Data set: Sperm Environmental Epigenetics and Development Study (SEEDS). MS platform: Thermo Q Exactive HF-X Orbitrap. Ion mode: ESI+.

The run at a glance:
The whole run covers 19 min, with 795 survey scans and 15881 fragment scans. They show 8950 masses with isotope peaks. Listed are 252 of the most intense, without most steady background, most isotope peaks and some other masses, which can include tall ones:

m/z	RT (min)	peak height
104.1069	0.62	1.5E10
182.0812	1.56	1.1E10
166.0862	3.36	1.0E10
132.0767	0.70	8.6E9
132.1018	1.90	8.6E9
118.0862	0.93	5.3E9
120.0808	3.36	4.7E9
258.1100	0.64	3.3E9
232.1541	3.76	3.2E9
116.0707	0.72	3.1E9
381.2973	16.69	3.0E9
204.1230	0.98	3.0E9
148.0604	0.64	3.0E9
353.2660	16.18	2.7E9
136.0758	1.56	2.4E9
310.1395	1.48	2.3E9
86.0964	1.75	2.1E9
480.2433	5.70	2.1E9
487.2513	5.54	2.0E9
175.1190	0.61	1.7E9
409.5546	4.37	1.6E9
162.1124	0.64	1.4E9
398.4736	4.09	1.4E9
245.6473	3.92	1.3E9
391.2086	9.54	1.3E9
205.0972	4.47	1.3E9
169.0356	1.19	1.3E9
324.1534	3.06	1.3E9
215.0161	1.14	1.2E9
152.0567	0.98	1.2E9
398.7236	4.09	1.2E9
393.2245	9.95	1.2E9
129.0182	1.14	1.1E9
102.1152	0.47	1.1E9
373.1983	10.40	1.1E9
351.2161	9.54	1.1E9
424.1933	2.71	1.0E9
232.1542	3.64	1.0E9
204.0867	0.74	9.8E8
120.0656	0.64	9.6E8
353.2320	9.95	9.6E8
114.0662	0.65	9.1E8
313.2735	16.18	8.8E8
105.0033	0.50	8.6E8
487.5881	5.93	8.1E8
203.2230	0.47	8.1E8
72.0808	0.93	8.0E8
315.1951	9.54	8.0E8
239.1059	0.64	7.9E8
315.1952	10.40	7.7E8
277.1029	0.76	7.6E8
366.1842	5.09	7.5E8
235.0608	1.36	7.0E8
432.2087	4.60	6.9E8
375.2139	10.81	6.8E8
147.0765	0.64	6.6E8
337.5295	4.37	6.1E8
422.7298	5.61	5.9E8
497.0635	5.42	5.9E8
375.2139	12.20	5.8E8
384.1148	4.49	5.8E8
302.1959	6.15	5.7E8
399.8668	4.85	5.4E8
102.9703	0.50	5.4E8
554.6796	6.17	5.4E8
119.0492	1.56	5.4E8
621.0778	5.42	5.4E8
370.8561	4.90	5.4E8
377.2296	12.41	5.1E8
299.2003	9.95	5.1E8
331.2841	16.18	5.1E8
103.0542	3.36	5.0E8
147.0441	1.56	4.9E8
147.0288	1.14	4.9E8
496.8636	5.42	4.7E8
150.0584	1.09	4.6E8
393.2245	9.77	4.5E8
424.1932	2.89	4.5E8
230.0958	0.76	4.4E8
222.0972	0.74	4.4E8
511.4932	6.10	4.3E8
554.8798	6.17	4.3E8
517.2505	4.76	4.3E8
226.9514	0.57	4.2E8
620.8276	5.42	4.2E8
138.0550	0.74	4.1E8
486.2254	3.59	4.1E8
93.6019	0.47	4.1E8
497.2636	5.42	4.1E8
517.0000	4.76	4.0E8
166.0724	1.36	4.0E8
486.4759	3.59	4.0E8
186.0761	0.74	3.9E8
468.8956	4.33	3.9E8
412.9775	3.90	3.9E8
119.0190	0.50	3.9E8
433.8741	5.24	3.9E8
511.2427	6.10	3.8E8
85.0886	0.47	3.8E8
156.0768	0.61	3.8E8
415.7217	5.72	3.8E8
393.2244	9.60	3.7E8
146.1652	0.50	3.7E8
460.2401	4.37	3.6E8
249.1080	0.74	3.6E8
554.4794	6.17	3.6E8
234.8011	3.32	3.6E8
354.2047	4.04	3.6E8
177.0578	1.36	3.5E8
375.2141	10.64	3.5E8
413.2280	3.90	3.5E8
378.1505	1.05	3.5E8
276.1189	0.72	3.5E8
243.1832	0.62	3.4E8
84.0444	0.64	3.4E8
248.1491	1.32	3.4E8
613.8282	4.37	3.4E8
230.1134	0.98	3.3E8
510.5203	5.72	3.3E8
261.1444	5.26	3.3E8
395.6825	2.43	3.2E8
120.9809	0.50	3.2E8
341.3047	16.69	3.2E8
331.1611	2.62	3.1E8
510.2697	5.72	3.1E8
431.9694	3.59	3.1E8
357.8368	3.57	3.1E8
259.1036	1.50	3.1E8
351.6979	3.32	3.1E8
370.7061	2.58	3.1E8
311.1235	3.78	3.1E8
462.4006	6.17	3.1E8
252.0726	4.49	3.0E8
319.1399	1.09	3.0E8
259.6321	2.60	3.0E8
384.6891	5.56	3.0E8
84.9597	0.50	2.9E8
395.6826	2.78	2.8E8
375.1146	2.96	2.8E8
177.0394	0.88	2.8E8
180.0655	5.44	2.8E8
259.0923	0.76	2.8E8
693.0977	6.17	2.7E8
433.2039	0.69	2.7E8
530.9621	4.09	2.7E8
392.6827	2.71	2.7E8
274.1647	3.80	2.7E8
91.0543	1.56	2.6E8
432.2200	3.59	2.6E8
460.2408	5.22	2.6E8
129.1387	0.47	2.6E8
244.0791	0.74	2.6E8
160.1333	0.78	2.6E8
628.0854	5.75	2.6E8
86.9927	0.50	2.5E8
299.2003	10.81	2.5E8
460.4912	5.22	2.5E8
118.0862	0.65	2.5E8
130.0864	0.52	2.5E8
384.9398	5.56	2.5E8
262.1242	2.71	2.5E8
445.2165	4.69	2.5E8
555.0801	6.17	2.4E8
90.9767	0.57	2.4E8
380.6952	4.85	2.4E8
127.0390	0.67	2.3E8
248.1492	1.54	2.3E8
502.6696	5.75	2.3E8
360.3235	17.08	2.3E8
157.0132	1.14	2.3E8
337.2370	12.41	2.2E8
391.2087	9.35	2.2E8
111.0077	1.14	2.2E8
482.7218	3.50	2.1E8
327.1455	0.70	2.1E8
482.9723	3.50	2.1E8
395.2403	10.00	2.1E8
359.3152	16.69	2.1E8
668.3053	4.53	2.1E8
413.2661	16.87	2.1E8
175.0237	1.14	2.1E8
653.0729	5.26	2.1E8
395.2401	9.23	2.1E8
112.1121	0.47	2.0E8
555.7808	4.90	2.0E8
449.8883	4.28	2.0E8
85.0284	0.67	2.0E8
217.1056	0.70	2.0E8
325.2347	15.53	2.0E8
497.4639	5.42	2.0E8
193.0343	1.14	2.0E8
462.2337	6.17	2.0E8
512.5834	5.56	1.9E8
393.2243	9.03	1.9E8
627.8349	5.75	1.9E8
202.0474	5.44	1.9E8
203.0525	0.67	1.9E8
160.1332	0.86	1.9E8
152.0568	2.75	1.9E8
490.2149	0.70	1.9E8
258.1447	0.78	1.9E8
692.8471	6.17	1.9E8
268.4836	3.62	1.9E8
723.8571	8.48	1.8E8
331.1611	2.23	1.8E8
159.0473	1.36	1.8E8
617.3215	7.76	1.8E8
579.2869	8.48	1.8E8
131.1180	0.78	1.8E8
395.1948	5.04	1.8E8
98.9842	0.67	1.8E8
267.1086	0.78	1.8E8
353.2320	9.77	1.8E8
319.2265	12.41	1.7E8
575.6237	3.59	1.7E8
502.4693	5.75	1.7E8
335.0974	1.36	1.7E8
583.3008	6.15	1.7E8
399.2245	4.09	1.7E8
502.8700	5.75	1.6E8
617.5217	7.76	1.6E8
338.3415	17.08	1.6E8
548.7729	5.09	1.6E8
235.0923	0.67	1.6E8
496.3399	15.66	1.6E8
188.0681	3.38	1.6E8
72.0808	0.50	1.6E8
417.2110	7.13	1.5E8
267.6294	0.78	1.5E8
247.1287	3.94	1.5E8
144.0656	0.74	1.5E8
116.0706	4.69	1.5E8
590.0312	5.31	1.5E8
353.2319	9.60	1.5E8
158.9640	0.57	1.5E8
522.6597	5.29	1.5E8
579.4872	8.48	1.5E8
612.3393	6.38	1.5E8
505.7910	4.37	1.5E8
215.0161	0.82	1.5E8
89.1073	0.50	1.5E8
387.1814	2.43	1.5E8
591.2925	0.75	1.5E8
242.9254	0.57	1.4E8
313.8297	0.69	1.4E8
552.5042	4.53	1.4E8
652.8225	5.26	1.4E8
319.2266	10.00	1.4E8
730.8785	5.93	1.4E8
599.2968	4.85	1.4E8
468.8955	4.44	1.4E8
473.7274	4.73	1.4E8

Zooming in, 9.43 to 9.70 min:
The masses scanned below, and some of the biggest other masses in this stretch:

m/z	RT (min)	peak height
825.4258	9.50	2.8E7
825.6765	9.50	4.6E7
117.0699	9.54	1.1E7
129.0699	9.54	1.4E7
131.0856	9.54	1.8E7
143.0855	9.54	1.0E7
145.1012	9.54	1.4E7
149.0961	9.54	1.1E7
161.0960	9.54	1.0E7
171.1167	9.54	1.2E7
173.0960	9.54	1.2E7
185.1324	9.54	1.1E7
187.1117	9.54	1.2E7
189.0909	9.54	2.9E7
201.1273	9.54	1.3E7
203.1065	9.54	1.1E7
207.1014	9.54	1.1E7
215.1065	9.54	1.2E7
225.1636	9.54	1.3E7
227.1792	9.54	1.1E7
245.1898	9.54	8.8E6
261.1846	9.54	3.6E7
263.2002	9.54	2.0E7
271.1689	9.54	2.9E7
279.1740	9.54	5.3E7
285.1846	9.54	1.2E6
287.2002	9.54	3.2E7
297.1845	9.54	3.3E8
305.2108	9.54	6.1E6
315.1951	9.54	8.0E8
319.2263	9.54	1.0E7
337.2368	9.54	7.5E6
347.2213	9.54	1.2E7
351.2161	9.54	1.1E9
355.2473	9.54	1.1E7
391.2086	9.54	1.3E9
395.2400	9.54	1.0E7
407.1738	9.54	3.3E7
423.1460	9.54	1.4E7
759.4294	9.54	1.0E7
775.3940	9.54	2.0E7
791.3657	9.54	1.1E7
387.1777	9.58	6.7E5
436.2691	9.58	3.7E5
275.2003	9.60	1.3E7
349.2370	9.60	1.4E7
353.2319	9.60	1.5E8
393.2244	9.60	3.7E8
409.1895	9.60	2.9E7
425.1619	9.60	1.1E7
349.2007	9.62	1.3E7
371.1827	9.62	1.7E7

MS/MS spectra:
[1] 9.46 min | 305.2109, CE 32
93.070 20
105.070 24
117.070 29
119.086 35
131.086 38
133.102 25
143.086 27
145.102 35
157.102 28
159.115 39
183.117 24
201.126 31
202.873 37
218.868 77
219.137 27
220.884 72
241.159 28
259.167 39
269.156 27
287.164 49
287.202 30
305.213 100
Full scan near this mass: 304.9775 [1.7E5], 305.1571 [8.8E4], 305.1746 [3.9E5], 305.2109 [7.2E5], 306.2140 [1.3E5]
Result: Ion formula C19H29O3+; adduct and structure open. This scan alone may not settle the call.

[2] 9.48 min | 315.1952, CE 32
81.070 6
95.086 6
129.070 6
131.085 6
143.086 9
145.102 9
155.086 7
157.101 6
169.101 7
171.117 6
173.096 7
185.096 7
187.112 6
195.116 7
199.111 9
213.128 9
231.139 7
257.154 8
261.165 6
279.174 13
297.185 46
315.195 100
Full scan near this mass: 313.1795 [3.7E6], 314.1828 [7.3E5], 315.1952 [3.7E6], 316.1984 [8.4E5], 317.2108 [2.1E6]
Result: Ion formula C20H27O3+; adduct and structure open. Confidence 1.00.
Annotated peaks:
m/z 315.195 C20H27O3+ (precursor)
m/z 297.185 C20H25O2+ (loss of H2O)
m/z 279.174 C20H23O+ (loss of 2 H2O)
m/z 261.165 C20H21+ (loss of 3 H2O)
m/z 257.154 C17H21O2+ (loss of C3H6O)
m/z 231.139 C15H19O2+ (loss of C5H8O)
m/z 213.128 C15H17O+
m/z 199.111 C14H15O+
m/z 187.112 C13H15O+
m/z 185.096 C13H13O+
m/z 173.096 C12H13O+
m/z 171.117 C13H15+
m/z 169.101 C13H13+
m/z 157.101 C12H13+
m/z 155.086 C12H11+
m/z 145.102 C11H13+
m/z 143.086 C11H11+
m/z 131.085 C10H11+
m/z 129.070 C10H9+
m/z 95.086 C7H11+
m/z 81.070 C6H9+

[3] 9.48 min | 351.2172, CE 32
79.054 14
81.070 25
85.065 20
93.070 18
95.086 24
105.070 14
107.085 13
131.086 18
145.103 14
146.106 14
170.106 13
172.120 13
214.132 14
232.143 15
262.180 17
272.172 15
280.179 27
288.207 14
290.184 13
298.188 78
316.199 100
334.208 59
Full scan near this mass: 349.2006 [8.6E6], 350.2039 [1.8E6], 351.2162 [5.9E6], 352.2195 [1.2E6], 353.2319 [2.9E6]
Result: Ion formula C20H31O5+; adduct and structure open. This scan alone may not settle the call. Much of the strong signal is not assigned to this ion.

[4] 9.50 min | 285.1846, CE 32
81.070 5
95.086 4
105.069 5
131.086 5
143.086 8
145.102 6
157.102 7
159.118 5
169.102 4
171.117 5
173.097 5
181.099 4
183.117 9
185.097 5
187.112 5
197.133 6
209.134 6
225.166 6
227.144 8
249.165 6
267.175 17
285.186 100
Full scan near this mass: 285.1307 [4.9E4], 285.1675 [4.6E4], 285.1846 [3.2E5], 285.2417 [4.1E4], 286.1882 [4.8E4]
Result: Ion formula C19H25O2+; adduct and structure open. Confidence 1.00.
Annotated peaks:
m/z 285.186 C19H25O2+ (precursor)
m/z 267.175 C19H23O+ (loss of H2O)
m/z 197.133 C15H17+ (loss of C4H8O2)
m/z 187.112 C13H15O+ (loss of C6H10O)
m/z 185.097 C13H13O+
m/z 183.117 C14H15+
m/z 173.097 C12H13O+
m/z 171.117 C13H15+
m/z 157.102 C12H13+
m/z 145.102 C11H13+
m/z 143.086 C11H11+
m/z 131.086 C10H11+
m/z 105.069 C8H9+
m/z 95.086 C7H11+
m/z 81.070 C6H9+

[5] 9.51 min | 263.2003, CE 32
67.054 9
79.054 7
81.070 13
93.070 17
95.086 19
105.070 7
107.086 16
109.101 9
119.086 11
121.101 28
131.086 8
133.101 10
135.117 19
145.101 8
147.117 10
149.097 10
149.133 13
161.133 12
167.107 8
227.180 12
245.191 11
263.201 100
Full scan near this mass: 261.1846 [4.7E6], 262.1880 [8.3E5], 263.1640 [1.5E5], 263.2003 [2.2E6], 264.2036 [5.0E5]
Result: Ion formula C17H27O2+; adduct and structure open. Confidence 1.00.
Annotated peaks:
m/z 263.201 C17H27O2+ (precursor)
m/z 245.191 C17H25O+ (loss of H2O)
m/z 227.180 C17H23+ (loss of 2 H2O)
m/z 167.107 C10H15O2+ (loss of C7H12)
m/z 161.133 C12H17+
m/z 149.133 C11H17+
m/z 149.097 C10H13O+
m/z 147.117 C11H15+
m/z 145.101 C11H13+
m/z 135.117 C10H15+
m/z 133.101 C10H13+
m/z 131.086 C10H11+
m/z 121.101 C9H13+
m/z 119.086 C9H11+
m/z 109.101 C8H13+
m/z 107.086 C8H11+
m/z 105.070 C8H9+
m/z 95.086 C7H11+
m/z 93.070 C7H9+
m/z 81.070 C6H9+
m/z 79.054 C6H7+
m/z 67.054 C5H7+

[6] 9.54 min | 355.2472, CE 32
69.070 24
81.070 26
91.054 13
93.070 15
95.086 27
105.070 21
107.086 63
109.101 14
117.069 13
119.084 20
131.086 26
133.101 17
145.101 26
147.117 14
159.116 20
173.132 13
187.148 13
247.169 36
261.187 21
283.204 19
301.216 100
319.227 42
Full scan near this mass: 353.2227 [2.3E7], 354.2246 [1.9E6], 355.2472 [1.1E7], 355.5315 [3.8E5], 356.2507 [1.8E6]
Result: Ion formula C20H35O5+; adduct and structure open. Confidence 1.00.
Chance of each structure for C20H34O5 [M+H]+:
CC1CCC2(CO)C(C(=O)O)=CCCC2C1(C)CCC(CO)CCO 6%
dinoprost, CCCCCC(O)C=CC1C(O)CC(O)C1CC=CCCCC(=O)O 5%
something else 89%
Annotated peaks:
m/z 319.227 C20H31O3+ (loss of 2 H2O)
m/z 301.216 C20H29O2+ (loss of 3 H2O)
m/z 187.148 C14H19+
m/z 173.132 C13H17+
m/z 147.117 C11H15+
m/z 145.101 C11H13+
m/z 133.101 C10H13+
m/z 131.086 C10H11+
m/z 117.069 C9H9+
m/z 109.101 C8H13+
m/z 107.086 C8H11+
m/z 105.070 C8H9+
m/z 95.086 C7H11+
m/z 93.070 C7H9+
m/z 91.054 C7H7+
m/z 81.070 C6H9+
m/z 69.070 C5H9+

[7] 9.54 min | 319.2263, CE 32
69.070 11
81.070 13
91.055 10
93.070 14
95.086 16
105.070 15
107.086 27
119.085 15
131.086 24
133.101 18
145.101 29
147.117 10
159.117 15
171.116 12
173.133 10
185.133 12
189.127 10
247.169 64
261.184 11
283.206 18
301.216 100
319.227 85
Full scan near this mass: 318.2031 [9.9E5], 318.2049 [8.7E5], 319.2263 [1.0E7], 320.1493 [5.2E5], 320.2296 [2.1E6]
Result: Ion formula C20H31O3+; adduct and structure open. Confidence 1.00.
Annotated peaks:
m/z 319.227 C20H31O3+ (precursor)
m/z 301.216 C20H29O2+ (loss of H2O)
m/z 283.206 C20H27O+ (loss of 2 H2O)
m/z 247.169 C16H23O2+ (loss of C4H8O)
m/z 189.127 C13H17O+
m/z 185.133 C14H17+
m/z 173.133 C13H17+
m/z 171.116 C13H15+
m/z 159.117 C12H15+
m/z 147.117 C11H15+
m/z 145.101 C11H13+
m/z 133.101 C10H13+
m/z 131.086 C10H11+
m/z 119.085 C9H11+
m/z 107.086 C8H11+
m/z 105.070 C8H9+
m/z 95.086 C7H11+
m/z 93.070 C7H9+
m/z 91.055 C7H7+
m/z 81.070 C6H9+
m/z 69.070 C5H9+

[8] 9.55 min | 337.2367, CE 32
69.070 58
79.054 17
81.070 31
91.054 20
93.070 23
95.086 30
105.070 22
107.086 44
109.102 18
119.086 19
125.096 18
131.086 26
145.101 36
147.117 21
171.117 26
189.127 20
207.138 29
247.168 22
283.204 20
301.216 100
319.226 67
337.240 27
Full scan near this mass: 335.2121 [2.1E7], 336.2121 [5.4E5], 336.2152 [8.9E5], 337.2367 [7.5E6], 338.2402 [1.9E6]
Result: Ion formula C20H33O4+; adduct and structure open. Confidence 1.00.
Annotated peaks:
m/z 337.240 C20H33O4+ (precursor)
m/z 319.226 C20H31O3+ (loss of H2O)
m/z 301.216 C20H29O2+ (loss of 2 H2O)
m/z 207.138 C13H19O2+
m/z 189.127 C13H17O+
m/z 171.117 C13H15+
m/z 147.117 C11H15+
m/z 145.101 C11H13+
m/z 131.086 C10H11+
m/z 125.096 C8H13O+
m/z 119.086 C9H11+
m/z 109.102 C8H13+
m/z 107.086 C8H11+
m/z 105.070 C8H9+
m/z 95.086 C7H11+
m/z 93.070 C7H9+
m/z 91.054 C7H7+
m/z 81.070 C6H9+
m/z 79.054 C6H7+
m/z 69.070 C5H9+

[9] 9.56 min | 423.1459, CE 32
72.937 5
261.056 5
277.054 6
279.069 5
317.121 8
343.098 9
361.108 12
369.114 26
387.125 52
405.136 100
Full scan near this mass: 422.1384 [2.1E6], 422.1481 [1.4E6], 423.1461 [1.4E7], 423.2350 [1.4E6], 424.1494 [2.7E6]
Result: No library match. Candidate ion formulas, none certain: C20H24N4NaO3S+, score 0.11. Precursor loses H2O to 405.136, 2 H2O to 387.125, 3 H2O to 369.114.

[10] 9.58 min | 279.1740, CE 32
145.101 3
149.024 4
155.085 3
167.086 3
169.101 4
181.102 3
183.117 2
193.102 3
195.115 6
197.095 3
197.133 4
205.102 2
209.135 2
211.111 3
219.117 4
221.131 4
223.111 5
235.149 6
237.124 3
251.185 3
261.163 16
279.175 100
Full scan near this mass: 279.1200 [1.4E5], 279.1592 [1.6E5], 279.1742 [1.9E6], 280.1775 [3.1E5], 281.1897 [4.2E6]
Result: Appears at about the same time as scan 2, which has this ion among its fragments, so it may be a piece formed before the scan. From this scan alone: A weak lead: FA 20:8, C20H24O2, [M+H-H2O]+. Confidence 0.53.
Annotated peaks:
m/z 279.175 C20H23O+ (precursor)
m/z 261.163 C20H21+ (loss of H2O)
m/z 235.149 C18H19+ (loss of C2H4O)
m/z 223.111 C16H15O+ (loss of C4H8)
m/z 219.117 C17H15+ (loss of C3H8O)
m/z 211.111 C15H15O+ (loss of C5H8)
m/z 205.102 C16H13+ (loss of C4H10O)
m/z 197.133 C15H17+ (loss of C5H6O)
m/z 197.095 C14H13O+ (loss of C6H10)
m/z 193.102 C15H13+ (loss of C5H10O)
m/z 183.117 C14H15+ (loss of C6H8O)
m/z 181.102 C14H13+ (loss of C6H10O)
m/z 169.101 C13H13+
m/z 167.086 C13H11+
m/z 155.085 C12H11+
m/z 145.101 C11H13+

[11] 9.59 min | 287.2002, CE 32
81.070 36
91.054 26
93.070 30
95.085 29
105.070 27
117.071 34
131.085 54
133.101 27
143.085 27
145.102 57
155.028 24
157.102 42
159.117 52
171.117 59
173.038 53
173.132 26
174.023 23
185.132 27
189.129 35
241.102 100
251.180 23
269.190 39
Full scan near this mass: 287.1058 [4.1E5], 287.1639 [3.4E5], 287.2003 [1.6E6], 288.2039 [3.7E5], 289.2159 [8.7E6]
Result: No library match. Formula: undetermined. Precursor loses H2O to 269.190, 2 H2O to 251.180. Small ions: 173.132 C13H17+, 171.117 C13H15+, 159.117 C12H15+, 157.102 C12H13+, 145.102 C11H13+, 143.085 C11H11+, 133.101 C10H13+, 131.085 C10H11+, 105.070 C8H9+, 95.085 C7H11+, 93.070 C7H9+, 91.054 C7H7+, 81.070 C6H9+. Often a marker: 91.054 (benzyl or tropylium); isomers are possible.

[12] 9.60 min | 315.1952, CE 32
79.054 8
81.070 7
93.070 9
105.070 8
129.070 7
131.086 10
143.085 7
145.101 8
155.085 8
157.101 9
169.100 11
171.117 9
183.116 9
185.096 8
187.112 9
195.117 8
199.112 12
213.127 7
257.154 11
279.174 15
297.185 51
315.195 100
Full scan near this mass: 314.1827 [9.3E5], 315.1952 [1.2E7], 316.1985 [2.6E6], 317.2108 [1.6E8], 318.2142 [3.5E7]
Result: Ion formula C20H27O3+; adduct and structure open. Confidence 1.00.
Annotated peaks:
m/z 315.195 C20H27O3+ (precursor)
m/z 297.185 C20H25O2+ (loss of H2O)
m/z 279.174 C20H23O+ (loss of 2 H2O)
m/z 257.154 C17H21O2+ (loss of C3H6O)
m/z 213.127 C15H17O+
m/z 199.112 C14H15O+
m/z 195.117 C15H15+
m/z 187.112 C13H15O+
m/z 185.096 C13H13O+
m/z 171.117 C13H15+
m/z 157.101 C12H13+
m/z 155.085 C12H11+
m/z 145.101 C11H13+
m/z 143.085 C11H11+
m/z 131.086 C10H11+
m/z 129.070 C10H9+
m/z 105.070 C8H9+
m/z 93.070 C7H9+
m/z 81.070 C6H9+
m/z 79.054 C6H7+

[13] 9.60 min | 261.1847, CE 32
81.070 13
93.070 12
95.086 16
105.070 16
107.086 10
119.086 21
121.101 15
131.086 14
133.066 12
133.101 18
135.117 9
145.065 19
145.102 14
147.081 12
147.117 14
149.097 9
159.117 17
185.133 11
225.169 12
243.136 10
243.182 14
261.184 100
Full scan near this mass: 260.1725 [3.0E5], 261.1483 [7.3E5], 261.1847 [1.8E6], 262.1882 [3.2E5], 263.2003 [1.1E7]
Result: Ion formula C17H25O2+; adduct and structure open. Confidence 0.99.
Annotated peaks:
m/z 261.184 C17H25O2+ (precursor)
m/z 185.133 C14H17+ (loss of C3H8O2)
m/z 159.117 C12H15+
m/z 149.097 C10H13O+
m/z 147.117 C11H15+
m/z 147.081 C10H11O+
m/z 145.102 C11H13+
m/z 145.065 C10H9O+
m/z 135.117 C10H15+
m/z 133.101 C10H13+
m/z 133.066 C9H9O+
m/z 131.086 C10H11+
m/z 121.101 C9H13+
m/z 119.086 C9H11+
m/z 107.086 C8H11+
m/z 105.070 C8H9+
m/z 95.086 C7H11+
m/z 93.070 C7H9+
m/z 81.070 C6H9+

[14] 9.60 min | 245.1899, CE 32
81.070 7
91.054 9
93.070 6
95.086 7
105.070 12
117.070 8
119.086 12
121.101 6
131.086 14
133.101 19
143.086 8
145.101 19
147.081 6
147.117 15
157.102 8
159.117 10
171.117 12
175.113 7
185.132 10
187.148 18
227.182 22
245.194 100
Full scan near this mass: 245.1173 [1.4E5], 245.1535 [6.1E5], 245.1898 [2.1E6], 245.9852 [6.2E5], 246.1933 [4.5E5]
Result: Appears at about the same time as scan 5, and the two masses fit one molecule, C17H26O2, as [M+H]+ there and [M+H-H2O]+ here. From this scan alone: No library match. Formula: undetermined. Small ions: 171.117 C13H15+, 159.117 C12H15+, 147.117 C11H15+, 145.101 C11H13+, 143.086 C11H11+, 133.101 C10H13+, 131.086 C10H11+, 121.101 C9H13+, 119.086 C9H11+, 117.070 C9H9+, 105.070 C8H9+, 95.086 C7H11+, 93.070 C7H9+, 91.054 C7H7+, 81.070 C6H9+. Often a marker: 91.054 (benzyl or tropylium); isomers are possible.

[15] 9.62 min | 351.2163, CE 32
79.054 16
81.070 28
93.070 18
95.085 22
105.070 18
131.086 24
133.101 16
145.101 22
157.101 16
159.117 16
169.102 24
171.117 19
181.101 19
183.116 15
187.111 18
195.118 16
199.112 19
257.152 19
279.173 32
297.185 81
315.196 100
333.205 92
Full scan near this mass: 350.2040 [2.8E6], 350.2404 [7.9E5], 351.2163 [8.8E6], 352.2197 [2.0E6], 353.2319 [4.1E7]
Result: Likely formula C20H30O5 ([M+H]+, ion C20H31O5+). Confidence 0.75.
Annotated peaks:
m/z 333.205 C20H29O4+ (loss of H2O)
m/z 315.196 C20H27O3+ (loss of 2 H2O)
m/z 297.185 C20H25O2+ (loss of 3 H2O)
m/z 181.101 C14H13+
m/z 171.117 C13H15+
m/z 169.102 C13H13+
m/z 159.117 C12H15+
m/z 157.101 C12H13+
m/z 145.101 C11H13+
m/z 133.101 C10H13+
m/z 131.086 C10H11+
m/z 105.070 C8H9+
m/z 95.085 C7H11+
m/z 93.070 C7H9+
m/z 81.070 C6H9+
m/z 79.054 C6H7+

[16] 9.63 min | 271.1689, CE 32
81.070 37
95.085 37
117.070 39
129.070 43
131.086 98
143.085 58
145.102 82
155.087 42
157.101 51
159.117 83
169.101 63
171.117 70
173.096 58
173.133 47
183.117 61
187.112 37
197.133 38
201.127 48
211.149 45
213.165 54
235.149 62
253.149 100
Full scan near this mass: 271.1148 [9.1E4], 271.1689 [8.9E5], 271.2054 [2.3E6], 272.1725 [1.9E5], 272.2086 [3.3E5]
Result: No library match. Formula: undetermined. Precursor loses 2 H2O to 235.149. Small ions: 171.117 C13H15+, 169.101 C13H13+, 159.117 C12H15+, 157.101 C12H13+, 145.102 C11H13+, 143.085 C11H11+, 131.086 C10H11+, 129.070 C10H9+, 117.070 C9H9+, 95.085 C7H11+, 81.070 C6H9+. The spectrum may be mixed.

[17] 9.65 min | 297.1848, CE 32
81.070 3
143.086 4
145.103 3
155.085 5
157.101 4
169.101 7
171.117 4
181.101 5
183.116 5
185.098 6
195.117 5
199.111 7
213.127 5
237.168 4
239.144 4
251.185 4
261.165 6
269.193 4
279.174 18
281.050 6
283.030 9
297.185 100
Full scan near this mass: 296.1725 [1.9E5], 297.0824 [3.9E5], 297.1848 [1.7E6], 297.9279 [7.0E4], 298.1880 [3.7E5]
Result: Comes out with scan 10, and together they fit one molecule, C20H24O2, as [M+H-H2O]+ there and [M+H]+ here. The ion is then C20H25O2+.
Annotated peaks:
m/z 297.185 C20H25O2+ (precursor)
m/z 279.174 C20H23O+ (loss of H2O)
m/z 239.144 C17H19O+ (loss of C3H6O)
m/z 213.127 C15H17O+ (loss of C5H8O)
m/z 199.111 C14H15O+ (loss of C6H10O)
m/z 195.117 C15H15+
m/z 183.116 C14H15+
m/z 181.101 C14H13+
m/z 171.117 C13H15+
m/z 169.101 C13H13+
m/z 157.101 C12H13+
m/z 155.085 C12H11+
m/z 143.086 C11H11+
m/z 81.070 C6H9+

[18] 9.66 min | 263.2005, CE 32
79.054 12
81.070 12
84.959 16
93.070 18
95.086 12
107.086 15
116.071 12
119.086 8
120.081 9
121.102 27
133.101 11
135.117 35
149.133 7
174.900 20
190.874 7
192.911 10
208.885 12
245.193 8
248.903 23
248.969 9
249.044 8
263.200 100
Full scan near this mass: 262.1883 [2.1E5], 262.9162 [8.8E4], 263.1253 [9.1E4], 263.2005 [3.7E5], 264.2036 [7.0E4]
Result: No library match. Formula: undetermined. Small ions: 149.133 C11H17+, 135.117 C10H15+, 133.101 C10H13+, 121.102 C9H13+, 119.086 C9H11+, 107.086 C8H11+, 95.086 C7H11+, 93.070 C7H9+, 81.070 C6H9+, 79.054 C6H7+.

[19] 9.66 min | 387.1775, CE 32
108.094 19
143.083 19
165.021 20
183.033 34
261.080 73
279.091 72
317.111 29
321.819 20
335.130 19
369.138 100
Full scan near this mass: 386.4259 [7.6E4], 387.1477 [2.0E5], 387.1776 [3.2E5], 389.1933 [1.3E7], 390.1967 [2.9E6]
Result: Ion formula probably C20H28NaO6+.

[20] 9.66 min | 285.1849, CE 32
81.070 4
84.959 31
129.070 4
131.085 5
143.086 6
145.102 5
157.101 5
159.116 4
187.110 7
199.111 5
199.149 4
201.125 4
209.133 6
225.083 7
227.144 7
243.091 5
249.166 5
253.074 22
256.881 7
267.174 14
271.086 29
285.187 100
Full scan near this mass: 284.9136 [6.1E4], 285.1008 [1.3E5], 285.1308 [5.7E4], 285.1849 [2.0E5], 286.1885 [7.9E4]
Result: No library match. Formula: undetermined. Precursor loses H2O to 267.174. Small ions: 157.101 C12H13+, 145.102 C11H13+, 143.086 C11H11+, 129.070 C10H9+, 81.070 C6H9+. The spectrum may be mixed.

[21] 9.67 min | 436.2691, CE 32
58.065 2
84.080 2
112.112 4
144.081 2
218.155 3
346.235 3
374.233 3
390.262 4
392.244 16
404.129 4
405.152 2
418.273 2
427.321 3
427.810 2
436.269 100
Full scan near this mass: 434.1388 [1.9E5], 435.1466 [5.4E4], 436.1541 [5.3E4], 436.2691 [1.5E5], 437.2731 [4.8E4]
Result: Ion formula probably C24H38NO6+. Confidence 0.85.
Annotated peaks:
m/z 436.269 C24H38NO6+ (precursor)
m/z 392.244 C22H34NO5+ (loss of C2H4O)
m/z 374.233 C22H32NO4+ (loss of C2H6O2)
m/z 144.081 C10H10N+
m/z 112.112 C7H14N+
m/z 84.080 C5H10N+
m/z 58.065 C3H8N+

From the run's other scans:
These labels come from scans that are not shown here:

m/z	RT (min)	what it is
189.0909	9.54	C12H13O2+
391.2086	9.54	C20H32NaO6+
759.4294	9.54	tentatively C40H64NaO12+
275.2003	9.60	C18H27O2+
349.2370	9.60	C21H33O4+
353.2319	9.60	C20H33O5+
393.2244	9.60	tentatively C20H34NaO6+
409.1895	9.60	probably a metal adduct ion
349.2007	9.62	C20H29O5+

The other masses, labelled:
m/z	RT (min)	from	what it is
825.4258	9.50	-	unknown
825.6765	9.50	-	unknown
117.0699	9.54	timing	probably an in-source fragment of the molecule that gives 355.2473 (C20H35O5+)
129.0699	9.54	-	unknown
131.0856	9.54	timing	probably an in-source fragment of the molecule that gives 263.2002 (C17H26O2)
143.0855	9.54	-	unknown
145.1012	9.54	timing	probably an in-source fragment of the molecule that gives 279.1740 (tentatively FA 20:8)
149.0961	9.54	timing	probably an in-source fragment of the molecule that gives 263.2002 (C17H26O2)
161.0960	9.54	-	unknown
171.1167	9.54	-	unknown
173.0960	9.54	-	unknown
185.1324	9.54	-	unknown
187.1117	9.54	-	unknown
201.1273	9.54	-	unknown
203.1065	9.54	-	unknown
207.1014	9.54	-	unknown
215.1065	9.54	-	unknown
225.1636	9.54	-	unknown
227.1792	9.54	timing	probably [M+H-2H2O]+ of the molecule that gives 263.2002 (C17H26O2)
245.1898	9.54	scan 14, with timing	probably [M+H-H2O]+ of the molecule that gives 263.2002 (C17H26O2)
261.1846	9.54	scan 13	C17H25O2+
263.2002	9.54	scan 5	C17H27O2+, which with 245.1898, 227.1792, 131.0856 and 149.0961 fits [M+H]+ of C17H26O2
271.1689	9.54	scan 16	unknown
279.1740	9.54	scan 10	tentatively FA 20:8, C20H24O2 [M+H-H2O]+
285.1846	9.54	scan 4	C19H25O2+
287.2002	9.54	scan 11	unknown
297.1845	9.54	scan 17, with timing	probably [M+H]+ of the molecule that gives 279.1740 (tentatively FA 20:8)
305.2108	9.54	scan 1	probably C19H29O3+
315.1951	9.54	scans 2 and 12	C20H27O3+
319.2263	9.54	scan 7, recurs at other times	C20H31O3+ (perhaps background, or a peak's tail)
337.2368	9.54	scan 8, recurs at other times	C20H33O4+ (perhaps background, or a peak's tail)
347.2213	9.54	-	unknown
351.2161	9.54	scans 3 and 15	probably C20H30O5 [M+H]+
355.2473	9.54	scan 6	C20H35O5+
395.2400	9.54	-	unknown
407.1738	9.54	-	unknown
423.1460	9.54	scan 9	unknown
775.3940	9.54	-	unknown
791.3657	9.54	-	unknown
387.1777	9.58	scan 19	tentatively C20H28NaO6+
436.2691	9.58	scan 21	tentatively C24H38NO6+
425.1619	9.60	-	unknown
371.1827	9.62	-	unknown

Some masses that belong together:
- At 9.54 min, 3 masses probably come from one molecule, tentatively FA 20:8 (C20H24O2): 279.1740 [M+H-H2O]+, 297.1845 [M+H]+ and 145.1012 fragment.
- At 9.54 min, 5 masses probably come from one molecule, C17H26O2: 263.2002 [M+H]+, 245.1898 [M+H-H2O]+, 227.1792 [M+H-2H2O]+, 131.0856 fragment and 149.0961 fragment.